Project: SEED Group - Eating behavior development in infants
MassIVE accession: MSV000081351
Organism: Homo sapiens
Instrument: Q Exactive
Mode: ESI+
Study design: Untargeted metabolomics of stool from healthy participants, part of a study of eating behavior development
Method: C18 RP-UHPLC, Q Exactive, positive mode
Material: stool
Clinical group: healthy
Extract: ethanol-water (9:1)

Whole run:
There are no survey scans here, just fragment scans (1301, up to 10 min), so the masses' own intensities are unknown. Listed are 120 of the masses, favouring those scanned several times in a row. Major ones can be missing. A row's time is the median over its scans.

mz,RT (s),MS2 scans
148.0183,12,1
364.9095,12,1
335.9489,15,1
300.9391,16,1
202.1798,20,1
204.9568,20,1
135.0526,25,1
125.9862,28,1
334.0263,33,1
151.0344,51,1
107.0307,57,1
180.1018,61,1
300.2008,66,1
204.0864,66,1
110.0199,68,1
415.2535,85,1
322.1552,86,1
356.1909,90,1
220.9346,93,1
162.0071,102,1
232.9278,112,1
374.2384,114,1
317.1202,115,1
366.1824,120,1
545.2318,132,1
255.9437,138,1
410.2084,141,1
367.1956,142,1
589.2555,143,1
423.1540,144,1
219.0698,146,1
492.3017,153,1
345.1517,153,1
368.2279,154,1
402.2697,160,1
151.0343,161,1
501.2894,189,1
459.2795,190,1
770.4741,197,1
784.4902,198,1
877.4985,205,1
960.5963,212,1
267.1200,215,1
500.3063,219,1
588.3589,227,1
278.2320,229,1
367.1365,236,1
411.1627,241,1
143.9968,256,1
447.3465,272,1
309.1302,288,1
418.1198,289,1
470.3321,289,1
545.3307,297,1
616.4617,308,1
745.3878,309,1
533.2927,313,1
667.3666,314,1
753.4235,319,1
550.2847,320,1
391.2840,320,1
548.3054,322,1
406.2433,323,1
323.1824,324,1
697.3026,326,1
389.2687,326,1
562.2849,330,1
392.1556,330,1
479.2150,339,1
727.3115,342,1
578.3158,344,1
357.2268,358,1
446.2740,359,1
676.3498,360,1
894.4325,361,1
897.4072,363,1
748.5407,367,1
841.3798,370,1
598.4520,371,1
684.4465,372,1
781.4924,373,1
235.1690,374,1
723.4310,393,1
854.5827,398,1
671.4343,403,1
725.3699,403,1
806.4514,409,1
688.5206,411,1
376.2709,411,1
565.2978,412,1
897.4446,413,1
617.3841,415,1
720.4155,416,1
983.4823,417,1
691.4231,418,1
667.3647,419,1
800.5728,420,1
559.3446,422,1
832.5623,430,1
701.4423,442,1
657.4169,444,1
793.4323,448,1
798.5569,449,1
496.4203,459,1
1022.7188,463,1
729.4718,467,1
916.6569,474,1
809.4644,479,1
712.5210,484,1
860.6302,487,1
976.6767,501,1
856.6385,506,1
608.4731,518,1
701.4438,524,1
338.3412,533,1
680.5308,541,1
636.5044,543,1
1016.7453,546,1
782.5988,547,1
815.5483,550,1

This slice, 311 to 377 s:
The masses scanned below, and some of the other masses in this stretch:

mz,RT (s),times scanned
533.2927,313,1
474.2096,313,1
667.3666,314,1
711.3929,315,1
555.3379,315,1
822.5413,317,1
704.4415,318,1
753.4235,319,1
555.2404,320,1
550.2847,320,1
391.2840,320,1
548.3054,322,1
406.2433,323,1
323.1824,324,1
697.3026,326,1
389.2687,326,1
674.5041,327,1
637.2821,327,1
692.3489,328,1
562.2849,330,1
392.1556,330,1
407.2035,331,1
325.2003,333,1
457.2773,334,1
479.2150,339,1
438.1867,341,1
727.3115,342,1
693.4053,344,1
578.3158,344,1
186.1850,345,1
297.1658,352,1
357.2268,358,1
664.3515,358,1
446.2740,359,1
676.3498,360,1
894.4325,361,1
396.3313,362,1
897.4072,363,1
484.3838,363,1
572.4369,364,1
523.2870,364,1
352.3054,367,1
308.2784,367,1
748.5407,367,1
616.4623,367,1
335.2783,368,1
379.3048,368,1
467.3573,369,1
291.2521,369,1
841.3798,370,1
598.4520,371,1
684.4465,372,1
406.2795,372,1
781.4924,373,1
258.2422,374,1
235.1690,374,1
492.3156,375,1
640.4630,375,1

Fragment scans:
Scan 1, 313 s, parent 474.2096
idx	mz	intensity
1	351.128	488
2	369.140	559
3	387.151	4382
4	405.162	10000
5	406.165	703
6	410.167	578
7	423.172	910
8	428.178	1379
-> Candidate ion formulas, none certain: C18H37NO11P+, score 0.15. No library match.

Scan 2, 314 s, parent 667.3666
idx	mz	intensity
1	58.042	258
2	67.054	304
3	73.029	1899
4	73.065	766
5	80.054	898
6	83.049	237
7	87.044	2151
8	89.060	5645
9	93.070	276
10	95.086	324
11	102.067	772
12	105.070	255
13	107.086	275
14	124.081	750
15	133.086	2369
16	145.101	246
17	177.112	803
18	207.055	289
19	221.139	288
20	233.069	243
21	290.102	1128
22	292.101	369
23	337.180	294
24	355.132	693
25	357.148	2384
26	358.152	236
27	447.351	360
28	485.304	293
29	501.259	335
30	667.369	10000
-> Fragments with one fitting formula: 95.086 C7H11+, 89.060 C4H9O2+, 87.044 C4H7O2+, 73.065 C4H9O+, 73.029 C3H5O2+, 67.054 C5H7+. Often a marker: 89.060 (polyethylene glycol unit); isomers are possible. Formula: undetermined. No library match.

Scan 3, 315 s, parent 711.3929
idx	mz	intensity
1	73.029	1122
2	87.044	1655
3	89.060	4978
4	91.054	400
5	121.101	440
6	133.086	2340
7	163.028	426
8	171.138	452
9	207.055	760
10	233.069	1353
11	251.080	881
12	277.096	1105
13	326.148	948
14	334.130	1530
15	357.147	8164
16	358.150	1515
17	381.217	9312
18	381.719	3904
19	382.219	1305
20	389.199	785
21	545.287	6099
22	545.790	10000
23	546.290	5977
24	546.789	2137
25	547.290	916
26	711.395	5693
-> Fragments with one fitting formula: 89.060 C4H9O2+, 87.044 C4H7O2+, 73.029 C3H5O2+. Often a marker: 89.060 (polyethylene glycol unit); isomers are possible. Formula: undetermined. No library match.

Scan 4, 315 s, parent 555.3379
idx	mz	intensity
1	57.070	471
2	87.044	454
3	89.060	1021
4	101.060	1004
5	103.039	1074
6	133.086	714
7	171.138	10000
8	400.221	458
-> Candidate ion formulas, none certain: C26H51O12+, score 0.70; C27H47N4O8+, score 0.08. If right, neutral C26H50O12, [M+H]+. Assuming C26H51O12+: fragments: 171.138 C10H19O2+, 103.039 C4H7O3+, 101.060 C5H9O2+, 89.060 C4H9O2+, 87.044 C4H7O2+, 57.070 C4H9+. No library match.

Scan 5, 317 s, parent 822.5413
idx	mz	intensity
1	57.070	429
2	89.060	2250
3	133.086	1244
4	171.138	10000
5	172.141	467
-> [M+NH4]+ of C38H76O17, probably CCCCCCCC(=O)OCCOCCOCCOCCOCCOCCOCCOCCOCCOCCOCCOCCOCCOCCOCCO.
Peak formulas, by exact mass:
  m/z 171.138 C10H19O2+
  m/z 89.060 C4H9O2+
  m/z 57.070 C4H9+
Structure candidates for C38H76O17 [M+NH4]+, most likely first:
  CCCCCCCC(=O)OCCOCCOCCOCCOCCOCCOCCOCCOCCOCCOCCOCCOCCOCCOCCO: 0.73
  CCCCC(CC)C(=O)OCCOCCOCCOCCOCCOCCOCCOCCOCCOCCOCCOCCOCCOCCOCCO: 0.04
  none of these: 0.23

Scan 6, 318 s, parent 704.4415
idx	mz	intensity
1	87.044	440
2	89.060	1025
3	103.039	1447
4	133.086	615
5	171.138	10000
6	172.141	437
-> [M+NH4]+ of C32H62O15; best candidate, uncertain: CCCCCCCC(=O)OCCOCCOCCOCCOCCOCCOCCOCCOCCOCCOCCOCC(=O)O. Class: Carboxylic acids and derivatives.
Peak formulas, by exact mass:
  m/z 171.138 C10H19O2+
  m/z 103.039 C4H7O3+
  m/z 89.060 C4H9O2+
  m/z 87.044 C4H7O2+
Structure candidates for C32H62O15 [M+NH4]+, most likely first:
  CCCCCCCC(=O)OCCOCCOCCOCCOCCOCCOCCOCCOCCOCCOCCOCC(=O)O: 0.54
  CCCCCCCC(=O)OCCOC(=O)COCCOCCOCCOCCOCCOCCOCCOCCOCCOCCO (in silico): 0.03
  none of these: 0.43

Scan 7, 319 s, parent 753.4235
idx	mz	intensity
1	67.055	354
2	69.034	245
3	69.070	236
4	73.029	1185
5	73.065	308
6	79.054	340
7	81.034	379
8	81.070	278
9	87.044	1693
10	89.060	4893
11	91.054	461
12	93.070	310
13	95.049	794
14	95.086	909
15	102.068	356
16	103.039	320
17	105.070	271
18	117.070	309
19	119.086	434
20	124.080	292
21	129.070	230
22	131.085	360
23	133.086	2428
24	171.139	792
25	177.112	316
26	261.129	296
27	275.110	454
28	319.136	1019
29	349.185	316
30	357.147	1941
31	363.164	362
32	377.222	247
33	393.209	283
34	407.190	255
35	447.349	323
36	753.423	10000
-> Likely formula C34H66O16 ([M+Na]+, ion C34H66NaO16+).
Peak formulas, by exact mass:
  m/z 753.423 C34H66NaO16+ (precursor)
  m/z 393.209 C16H34NaO9+
  m/z 349.185 C16H29O8+
  m/z 319.136 C12H24NaO8+
  m/z 275.110 C10H20NaO7+
  m/z 177.112 C8H17O4+
  m/z 171.139 C10H19O2+
  m/z 131.085 C10H11+
  m/z 129.070 C10H9+
  m/z 119.086 C9H11+
  m/z 117.070 C9H9+
  m/z 105.070 C8H9+
  m/z 103.039 C4H7O3+
  m/z 95.086 C7H11+
  m/z 95.049 C6H7O+
  m/z 93.070 C7H9+
  m/z 91.054 C7H7+
  m/z 89.060 C4H9O2+
  m/z 87.044 C4H7O2+
  m/z 81.070 C6H9+
  m/z 81.034 C5H5O+
  m/z 79.054 C6H7+
  m/z 73.065 C4H9O+
  m/z 73.029 C3H5O2+
  m/z 69.070 C5H9+
  m/z 69.034 C4H5O+
  m/z 67.055 C5H7+
Structure candidates for C34H66O16 [M+Na]+, most likely first:
  CCCCCCCC(=O)OCCOCCOCCOCCOCCOCCOCCOCCOCCOCCOCCOCCOCC(=O)O: 0.41
  CCCCC(CC)C(=O)OCCOCCOCCOCCOCCOCCOCCOCCOCCOCCOCCOCCOCC(=O)O: 0.09
  none of these: 0.50

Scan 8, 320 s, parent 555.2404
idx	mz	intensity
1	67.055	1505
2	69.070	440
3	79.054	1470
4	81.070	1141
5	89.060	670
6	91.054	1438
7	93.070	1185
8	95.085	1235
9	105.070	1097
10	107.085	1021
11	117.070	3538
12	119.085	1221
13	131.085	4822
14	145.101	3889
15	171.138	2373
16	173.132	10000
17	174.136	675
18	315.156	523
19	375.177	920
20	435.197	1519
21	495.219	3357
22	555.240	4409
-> Likely formula C25H40O12 ([M+Na]+, ion C25H40NaO12+). This ion alone may not settle the call.
Peak formulas, by exact mass:
  m/z 555.240 C25H40NaO12+ (precursor)
  m/z 495.219 C23H36NaO10+ (C2H4O2 lost)
  m/z 435.197 C21H32NaO8+
  m/z 375.177 C19H28NaO6+
  m/z 315.156 C17H24NaO4+
  m/z 173.132 C13H17+
  m/z 171.138 C10H19O2+
  m/z 145.101 C11H13+
  m/z 131.085 C10H11+
  m/z 119.085 C9H11+
  m/z 117.070 C9H9+
  m/z 107.085 C8H11+
  m/z 105.070 C8H9+
  m/z 95.085 C7H11+
  m/z 93.070 C7H9+
  m/z 91.054 C7H7+
  m/z 89.060 C4H9O2+
  m/z 81.070 C6H9+
  m/z 79.054 C6H7+
  m/z 69.070 C5H9+
  m/z 67.055 C5H7+

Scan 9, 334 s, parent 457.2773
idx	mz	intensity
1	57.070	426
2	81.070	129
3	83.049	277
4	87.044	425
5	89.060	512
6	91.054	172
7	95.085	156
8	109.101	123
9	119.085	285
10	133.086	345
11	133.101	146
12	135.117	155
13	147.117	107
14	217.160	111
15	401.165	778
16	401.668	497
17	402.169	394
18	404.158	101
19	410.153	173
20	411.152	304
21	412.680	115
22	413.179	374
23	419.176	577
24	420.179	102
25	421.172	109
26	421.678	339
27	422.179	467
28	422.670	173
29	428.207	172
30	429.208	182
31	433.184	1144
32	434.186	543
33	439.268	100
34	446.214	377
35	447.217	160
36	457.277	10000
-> Fragments with one fitting formula: 147.117 C11H15+, 135.117 C10H15+, 119.085 C9H11+, 109.101 C8H13+, 95.085 C7H11+, 91.054 C7H7+, 89.060 C4H9O2+, 87.044 C4H7O2+, 83.049 C5H7O+, 81.070 C6H9+, 57.070 C4H9+. Often a marker: 91.054 (benzyl or tropylium), 89.060 (polyethylene glycol unit); isomers are possible. Formula: undetermined. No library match.

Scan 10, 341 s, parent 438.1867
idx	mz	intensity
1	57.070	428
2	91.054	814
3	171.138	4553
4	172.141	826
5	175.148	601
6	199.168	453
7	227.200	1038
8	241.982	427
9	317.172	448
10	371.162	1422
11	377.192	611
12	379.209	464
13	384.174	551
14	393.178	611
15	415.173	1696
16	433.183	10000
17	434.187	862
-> Fragments with one fitting formula: 171.138 C10H19O2+, 91.054 C7H7+. Formula: undetermined. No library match.

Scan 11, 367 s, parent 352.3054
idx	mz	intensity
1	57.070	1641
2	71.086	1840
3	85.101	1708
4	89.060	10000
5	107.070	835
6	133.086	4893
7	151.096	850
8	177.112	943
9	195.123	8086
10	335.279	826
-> Likely formula C18H38O5 ([M+NH4]+, ion C18H42NO5+). Class: Organooxygen compounds.
Peak formulas, by exact mass:
  m/z 335.279 C18H39O5+ (NH3 lost)
  m/z 195.123 C8H19O5+
  m/z 151.096 C6H15O4+
  m/z 107.070 C4H11O3+
  m/z 85.101 C6H13+
  m/z 71.086 C5H11+
  m/z 57.070 C4H9+
Structure candidates for C18H38O5 [M+NH4]+, most likely first:
  2-[2-[2-(2-decoxyethoxy)ethoxy]ethoxy]ethanol, CCCCCCCCCCOCCOCCOCCOCCO: 0.37
  2-[2-[2-[2-(8-methylnonoxy)ethoxy]ethoxy]ethoxy]ethanol, CC(C)CCCCCCCOCCOCCOCCOCCO: 0.05
  none of these: 0.58

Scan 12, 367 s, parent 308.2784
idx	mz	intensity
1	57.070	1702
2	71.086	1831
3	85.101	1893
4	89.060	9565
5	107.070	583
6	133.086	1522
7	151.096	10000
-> Likely formula C16H34O4 ([M+NH4]+, ion C16H38NO4+). Class: Organooxygen compounds.
Peak formulas, by exact mass:
  m/z 151.096 C6H15O4+
  m/z 107.070 C4H11O3+
  m/z 85.101 C6H13+
  m/z 71.086 C5H11+
  m/z 57.070 C4H9+
Structure candidates for C16H34O4 [M+NH4]+, most likely first:
  2-[2-(2-decoxyethoxy)ethoxy]ethanol, CCCCCCCCCCOCCOCCOCCO: 0.49
  2-[2-[2-(8-methylnonoxy)ethoxy]ethoxy]ethanol, CC(C)CCCCCCCOCCOCCOCCO: 0.14
  2-[2-[2-(3-methylnonoxy)ethoxy]ethoxy]ethanol, CCCCCCC(C)CCOCCOCCOCCO: 0.06
  2-[2-[2-(7-methylnonoxy)ethoxy]ethoxy]ethanol, CCC(C)CCCCCCOCCOCCOCCO: 0.04
  none of these: 0.27

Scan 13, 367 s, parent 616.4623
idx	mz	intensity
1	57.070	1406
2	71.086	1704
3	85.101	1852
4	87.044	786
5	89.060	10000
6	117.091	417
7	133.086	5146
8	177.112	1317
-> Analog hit: Polidocanol | CCCCCCCCCCCCOCCOCCOCCOCCOCCOCCOCCOCCOCCO | [M+NH4]+ | delta +15.9949 | +O. So [M+NH4]+ of C30H62O11. Reads as an extra oxygen (hydroxylated or oxidized form). The link is tentative.
Peak formulas, by exact mass:
  m/z 177.112 C8H17O4+
  m/z 117.091 C6H13O2+
  m/z 89.060 C4H9O2+
  m/z 87.044 C4H7O2+
  m/z 85.101 C6H13+
  m/z 71.086 C5H11+
  m/z 57.070 C4H9+

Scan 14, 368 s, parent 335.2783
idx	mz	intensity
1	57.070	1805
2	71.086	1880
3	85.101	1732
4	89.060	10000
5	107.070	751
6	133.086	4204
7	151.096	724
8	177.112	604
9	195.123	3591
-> Comes out with scan 11, and together they fit one molecule, C18H38O5, as [M+NH4]+ there and [M+H]+ here. [M+H]+ of C18H38O5; a weak lead is 2-[2-[2-(2-decoxyethoxy)ethoxy]ethoxy]ethanol, CCCCCCCCCCOCCOCCOCCOCCO or something close to it.
Peak formulas, by exact mass:
  m/z 195.123 C8H19O5+
  m/z 151.096 C6H15O4+
  m/z 107.070 C4H11O3+
  m/z 85.101 C6H13+
  m/z 71.086 C5H11+
  m/z 57.070 C4H9+

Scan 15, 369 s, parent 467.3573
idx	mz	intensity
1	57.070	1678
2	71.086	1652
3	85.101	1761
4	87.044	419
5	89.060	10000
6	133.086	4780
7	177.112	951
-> Likely formula C24H50O8 ([M+H]+, ion C24H51O8+). Class: Organooxygen compounds.
Peak formulas, by exact mass:
  m/z 177.112 C8H17O4+
  m/z 89.060 C4H9O2+
  m/z 87.044 C4H7O2+
  m/z 85.101 C6H13+
  m/z 71.086 C5H11+
  m/z 57.070 C4H9+
Structure candidates for C24H50O8 [M+H]+, most likely first:
  CCCCCCCCCCOCCOCCOCCOCCOCCOCCOCCO: 0.47
  none of these: 0.53

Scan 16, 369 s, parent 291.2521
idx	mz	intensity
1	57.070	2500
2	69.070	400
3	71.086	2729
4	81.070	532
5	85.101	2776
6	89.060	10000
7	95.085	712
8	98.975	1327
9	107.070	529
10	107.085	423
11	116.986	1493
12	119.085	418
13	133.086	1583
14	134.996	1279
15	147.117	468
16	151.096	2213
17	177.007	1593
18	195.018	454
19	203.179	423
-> Appears at about the same time as scan 12, and the two masses fit one molecule, C16H34O4, as [M+NH4]+ there and [M+H]+ here. [M+H]+ of C16H34O4; a weak lead is 2-[2-(2-decoxyethoxy)ethoxy]ethanol, CCCCCCCCCCOCCOCCOCCO or something close to it. Class: Organooxygen compounds.
Peak formulas, by exact mass:
  m/z 203.179 C15H23+
  m/z 151.096 C6H15O4+
  m/z 147.117 C11H15+
  m/z 119.085 C9H11+
  m/z 107.085 C8H11+
  m/z 107.070 C4H11O3+
  m/z 95.085 C7H11+
  m/z 85.101 C6H13+
  m/z 81.070 C6H9+
  m/z 71.086 C5H11+
  m/z 69.070 C5H9+
  m/z 57.070 C4H9+

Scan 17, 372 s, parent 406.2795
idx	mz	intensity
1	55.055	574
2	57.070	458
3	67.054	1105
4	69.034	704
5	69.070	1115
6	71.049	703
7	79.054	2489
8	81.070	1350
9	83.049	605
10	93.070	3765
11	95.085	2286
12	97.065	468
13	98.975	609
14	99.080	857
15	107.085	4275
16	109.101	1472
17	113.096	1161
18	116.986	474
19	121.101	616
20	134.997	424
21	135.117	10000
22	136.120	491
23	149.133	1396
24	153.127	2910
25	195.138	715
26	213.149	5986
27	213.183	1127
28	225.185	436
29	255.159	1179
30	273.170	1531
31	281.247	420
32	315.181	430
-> Likely formula C20H36O7 ([M+NH4]+, ion C20H40NO7+).
Peak formulas, by exact mass:
  m/z 281.247 C18H33O2+
  m/z 273.170 C14H25O5+
  m/z 225.185 C14H25O2+
  m/z 213.149 C12H21O3+
  m/z 195.138 C12H19O2+
  m/z 153.127 C10H17O+
  m/z 149.133 C11H17+
  m/z 135.117 C10H15+
  m/z 121.101 C9H13+
  m/z 113.096 C7H13O+
  m/z 109.101 C8H13+
  m/z 107.085 C8H11+
  m/z 99.080 C6H11O+
  m/z 97.065 C6H9O+
  m/z 95.085 C7H11+
  m/z 93.070 C7H9+
  m/z 83.049 C5H7O+
  m/z 81.070 C6H9+
  m/z 79.054 C6H7+
  m/z 71.049 C4H7O+
  m/z 69.070 C5H9+
  m/z 69.034 C4H5O+
  m/z 67.054 C5H7+
  m/z 57.070 C4H9+
  m/z 55.055 C4H7+

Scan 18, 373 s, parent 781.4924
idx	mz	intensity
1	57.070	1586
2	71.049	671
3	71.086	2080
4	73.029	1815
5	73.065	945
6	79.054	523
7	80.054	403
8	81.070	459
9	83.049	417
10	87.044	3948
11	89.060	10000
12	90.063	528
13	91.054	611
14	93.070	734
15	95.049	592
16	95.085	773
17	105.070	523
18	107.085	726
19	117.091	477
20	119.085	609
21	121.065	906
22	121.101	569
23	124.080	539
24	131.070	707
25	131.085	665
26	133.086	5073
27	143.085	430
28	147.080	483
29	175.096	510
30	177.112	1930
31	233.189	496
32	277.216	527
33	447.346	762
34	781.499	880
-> Fragments with one fitting formula: 131.085 C10H11+, 131.070 C6H11O3+, 121.101 C9H13+, 121.065 C8H9O+, 119.085 C9H11+, 107.085 C8H11+, 105.070 C8H9+, 95.085 C7H11+, 95.049 C6H7O+, 93.070 C7H9+, 91.054 C7H7+, 89.060 C4H9O2+, 87.044 C4H7O2+, 79.054 C6H7+, 73.065 C4H9O+, 73.029 C3H5O2+, 71.086 C5H11+, 71.049 C4H7O+, 57.070 C4H9+. Often a marker: 89.060 (polyethylene glycol unit); isomers are possible. Formula: undetermined. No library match.

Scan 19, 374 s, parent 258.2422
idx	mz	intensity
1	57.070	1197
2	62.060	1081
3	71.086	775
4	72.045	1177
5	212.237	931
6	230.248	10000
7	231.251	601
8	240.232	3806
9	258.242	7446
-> Likely formula C15H31NO2 ([M+H]+, ion C15H32NO2+). Class: Carboxylic acids and derivatives.
Peak formulas, by exact mass:
  m/z 258.242 C15H32NO2+ (precursor)
  m/z 240.232 C15H30NO+ (H2O lost)
  m/z 230.248 C14H32NO+ (CO lost)
  m/z 212.237 C14H30N+ (CH2O2 lost)
  m/z 72.045 C3H6NO+
  m/z 71.086 C5H11+
  m/z 62.060 C2H8NO+
  m/z 57.070 C4H9+
Structure candidates for C15H31NO2 [M+H]+, most likely first:
  CCCCCCCCCCCCN(C=O)CCO (in silico): 0.20
  none of these: 0.80

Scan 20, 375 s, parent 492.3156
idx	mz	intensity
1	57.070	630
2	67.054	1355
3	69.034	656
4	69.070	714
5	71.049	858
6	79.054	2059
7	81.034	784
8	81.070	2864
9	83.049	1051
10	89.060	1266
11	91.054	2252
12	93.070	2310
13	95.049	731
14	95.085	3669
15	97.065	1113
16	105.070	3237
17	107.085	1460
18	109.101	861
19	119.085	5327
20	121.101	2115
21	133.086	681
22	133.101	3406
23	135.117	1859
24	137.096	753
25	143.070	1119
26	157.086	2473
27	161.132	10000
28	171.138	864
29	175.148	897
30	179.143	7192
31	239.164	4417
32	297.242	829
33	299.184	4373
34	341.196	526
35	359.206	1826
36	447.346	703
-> Likely formula C24H42O9 ([M+NH4]+, ion C24H46NO9+).
Peak formulas, by exact mass:
  m/z 359.206 C18H31O7+
  m/z 299.184 C16H27O5+
  m/z 297.242 C18H33O3+
  m/z 239.164 C14H23O3+
  m/z 179.143 C12H19O+
  m/z 175.148 C13H19+
  m/z 171.138 C10H19O2+
  m/z 161.132 C12H17+
  m/z 157.086 C8H13O3+
  m/z 143.070 C7H11O3+
  m/z 137.096 C9H13O+
  m/z 135.117 C10H15+
  m/z 121.101 C9H13+
  m/z 119.085 C9H11+
  m/z 109.101 C8H13+
  m/z 107.085 C8H11+
  m/z 105.070 C8H9+
  m/z 97.065 C6H9O+
  m/z 95.085 C7H11+
  m/z 95.049 C6H7O+
  m/z 93.070 C7H9+
  m/z 91.054 C7H7+
  m/z 89.060 C4H9O2+
  m/z 83.049 C5H7O+
  m/z 81.070 C6H9+
  m/z 81.034 C5H5O+
  m/z 79.054 C6H7+
  m/z 71.049 C4H7O+
  m/z 69.070 C5H9+
  m/z 69.034 C4H5O+
  m/z 67.054 C5H7+
  m/z 57.070 C4H9+

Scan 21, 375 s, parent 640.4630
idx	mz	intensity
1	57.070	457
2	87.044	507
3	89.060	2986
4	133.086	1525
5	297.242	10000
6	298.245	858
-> Likely formula C32H62O11 ([M+NH4]+, ion C32H66NO11+).
Peak formulas, by exact mass:
  m/z 297.242 C18H33O3+
  m/z 89.060 C4H9O2+
  m/z 87.044 C4H7O2+
  m/z 57.070 C4H9+

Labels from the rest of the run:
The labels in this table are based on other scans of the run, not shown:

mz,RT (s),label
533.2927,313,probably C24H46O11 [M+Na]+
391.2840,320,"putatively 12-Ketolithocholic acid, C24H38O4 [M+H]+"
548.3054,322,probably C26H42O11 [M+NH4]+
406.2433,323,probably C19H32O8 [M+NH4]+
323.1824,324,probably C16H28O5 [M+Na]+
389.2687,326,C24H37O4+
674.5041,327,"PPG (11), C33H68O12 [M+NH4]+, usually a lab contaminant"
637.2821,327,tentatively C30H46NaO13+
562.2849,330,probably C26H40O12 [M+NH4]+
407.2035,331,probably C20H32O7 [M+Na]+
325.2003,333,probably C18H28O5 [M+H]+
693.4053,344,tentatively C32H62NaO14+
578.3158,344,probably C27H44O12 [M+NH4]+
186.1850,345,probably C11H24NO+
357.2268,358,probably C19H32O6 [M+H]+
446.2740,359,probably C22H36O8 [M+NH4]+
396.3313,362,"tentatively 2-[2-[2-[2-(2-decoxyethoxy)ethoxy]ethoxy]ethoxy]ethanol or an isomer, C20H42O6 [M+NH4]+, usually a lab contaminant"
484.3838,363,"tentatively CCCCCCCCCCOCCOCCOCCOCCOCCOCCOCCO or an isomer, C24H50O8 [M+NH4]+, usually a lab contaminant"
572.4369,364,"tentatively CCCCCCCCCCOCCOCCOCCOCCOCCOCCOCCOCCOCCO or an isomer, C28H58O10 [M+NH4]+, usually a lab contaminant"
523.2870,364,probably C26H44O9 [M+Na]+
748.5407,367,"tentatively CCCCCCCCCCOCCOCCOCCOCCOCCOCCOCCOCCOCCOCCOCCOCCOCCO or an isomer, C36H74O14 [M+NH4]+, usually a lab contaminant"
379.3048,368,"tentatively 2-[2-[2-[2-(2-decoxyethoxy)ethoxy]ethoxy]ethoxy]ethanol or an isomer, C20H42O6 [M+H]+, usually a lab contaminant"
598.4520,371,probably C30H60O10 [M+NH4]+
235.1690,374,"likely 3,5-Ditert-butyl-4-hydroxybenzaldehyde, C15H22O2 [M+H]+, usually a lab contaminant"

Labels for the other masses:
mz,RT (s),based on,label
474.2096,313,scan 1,unlabelled
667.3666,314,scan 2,unlabelled
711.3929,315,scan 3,unlabelled
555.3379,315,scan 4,unlabelled
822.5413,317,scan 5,"likely CCCCCCCC(=O)OCCOCCOCCOCCOCCOCCOCCOCCOCCOCCOCCOCCOCCOCCOCCO, C38H76O17 [M+NH4]+, usually a lab contaminant"
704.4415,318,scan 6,"tentatively CCCCCCCC(=O)OCCOCCOCCOCCOCCOCCOCCOCCOCCOCCOCCOCC(=O)O, C32H62O15 [M+NH4]+, usually a lab contaminant"
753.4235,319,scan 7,probably C34H66O16 [M+Na]+
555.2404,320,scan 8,probably C25H40O12 [M+Na]+
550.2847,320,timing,probably [M+NH4]+ of the molecule that gives 555.2404 (C25H40O12)
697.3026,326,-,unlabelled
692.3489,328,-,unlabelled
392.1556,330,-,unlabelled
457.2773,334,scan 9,unlabelled
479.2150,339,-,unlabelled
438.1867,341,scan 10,unlabelled
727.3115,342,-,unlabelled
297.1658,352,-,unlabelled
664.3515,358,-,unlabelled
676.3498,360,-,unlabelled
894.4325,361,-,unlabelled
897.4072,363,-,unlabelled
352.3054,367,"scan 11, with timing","probably [M+NH4]+ of the molecule that gives 335.2783 (C18H38O5), usually a lab contaminant"
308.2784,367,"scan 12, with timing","probably [M+NH4]+ of the molecule that gives 291.2521 (tentatively 2-[2-(2-decoxyethoxy)ethoxy]ethanol or an isomer), usually a lab contaminant"
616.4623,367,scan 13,"probably C30H62O11 [M+NH4]+, in a PEG-type series, so probably a contaminant"
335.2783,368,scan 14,"tentatively 2-[2-[2-(2-decoxyethoxy)ethoxy]ethoxy]ethanol or an isomer, C18H38O5 [M+H]+, usually a lab contaminant"
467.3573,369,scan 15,"probably C24H50O8 [M+H]+, in a PEG-type series, so probably a contaminant"
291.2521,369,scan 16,"tentatively 2-[2-(2-decoxyethoxy)ethoxy]ethanol or an isomer, C16H34O4 [M+H]+, usually a lab contaminant"
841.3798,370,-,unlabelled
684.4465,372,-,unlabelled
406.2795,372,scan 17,probably C20H36O7 [M+NH4]+
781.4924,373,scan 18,unlabelled
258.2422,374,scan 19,probably C15H31NO2 [M+H]+
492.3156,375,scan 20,probably C24H42O9 [M+NH4]+
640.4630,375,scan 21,probably C32H62O11 [M+NH4]+

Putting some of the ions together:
- At 320 s, 2 masses probably come from one molecule, C25H40O12: 555.2404 [M+Na]+ and 550.2847 [M+NH4]+.
- At 368 s, 2 masses probably come from one molecule, tentatively 2-[2-[2-(2-decoxyethoxy)ethoxy]ethoxy]ethanol or an isomer (C18H38O5), usually a lab contaminant: 335.2783 [M+H]+ and 352.3054 [M+NH4]+.
- At 369 s, 2 masses probably come from one molecule, tentatively 2-[2-(2-decoxyethoxy)ethoxy]ethanol or an isomer (C16H34O4), usually a lab contaminant: 291.2521 [M+H]+ and 308.2784 [M+NH4]+.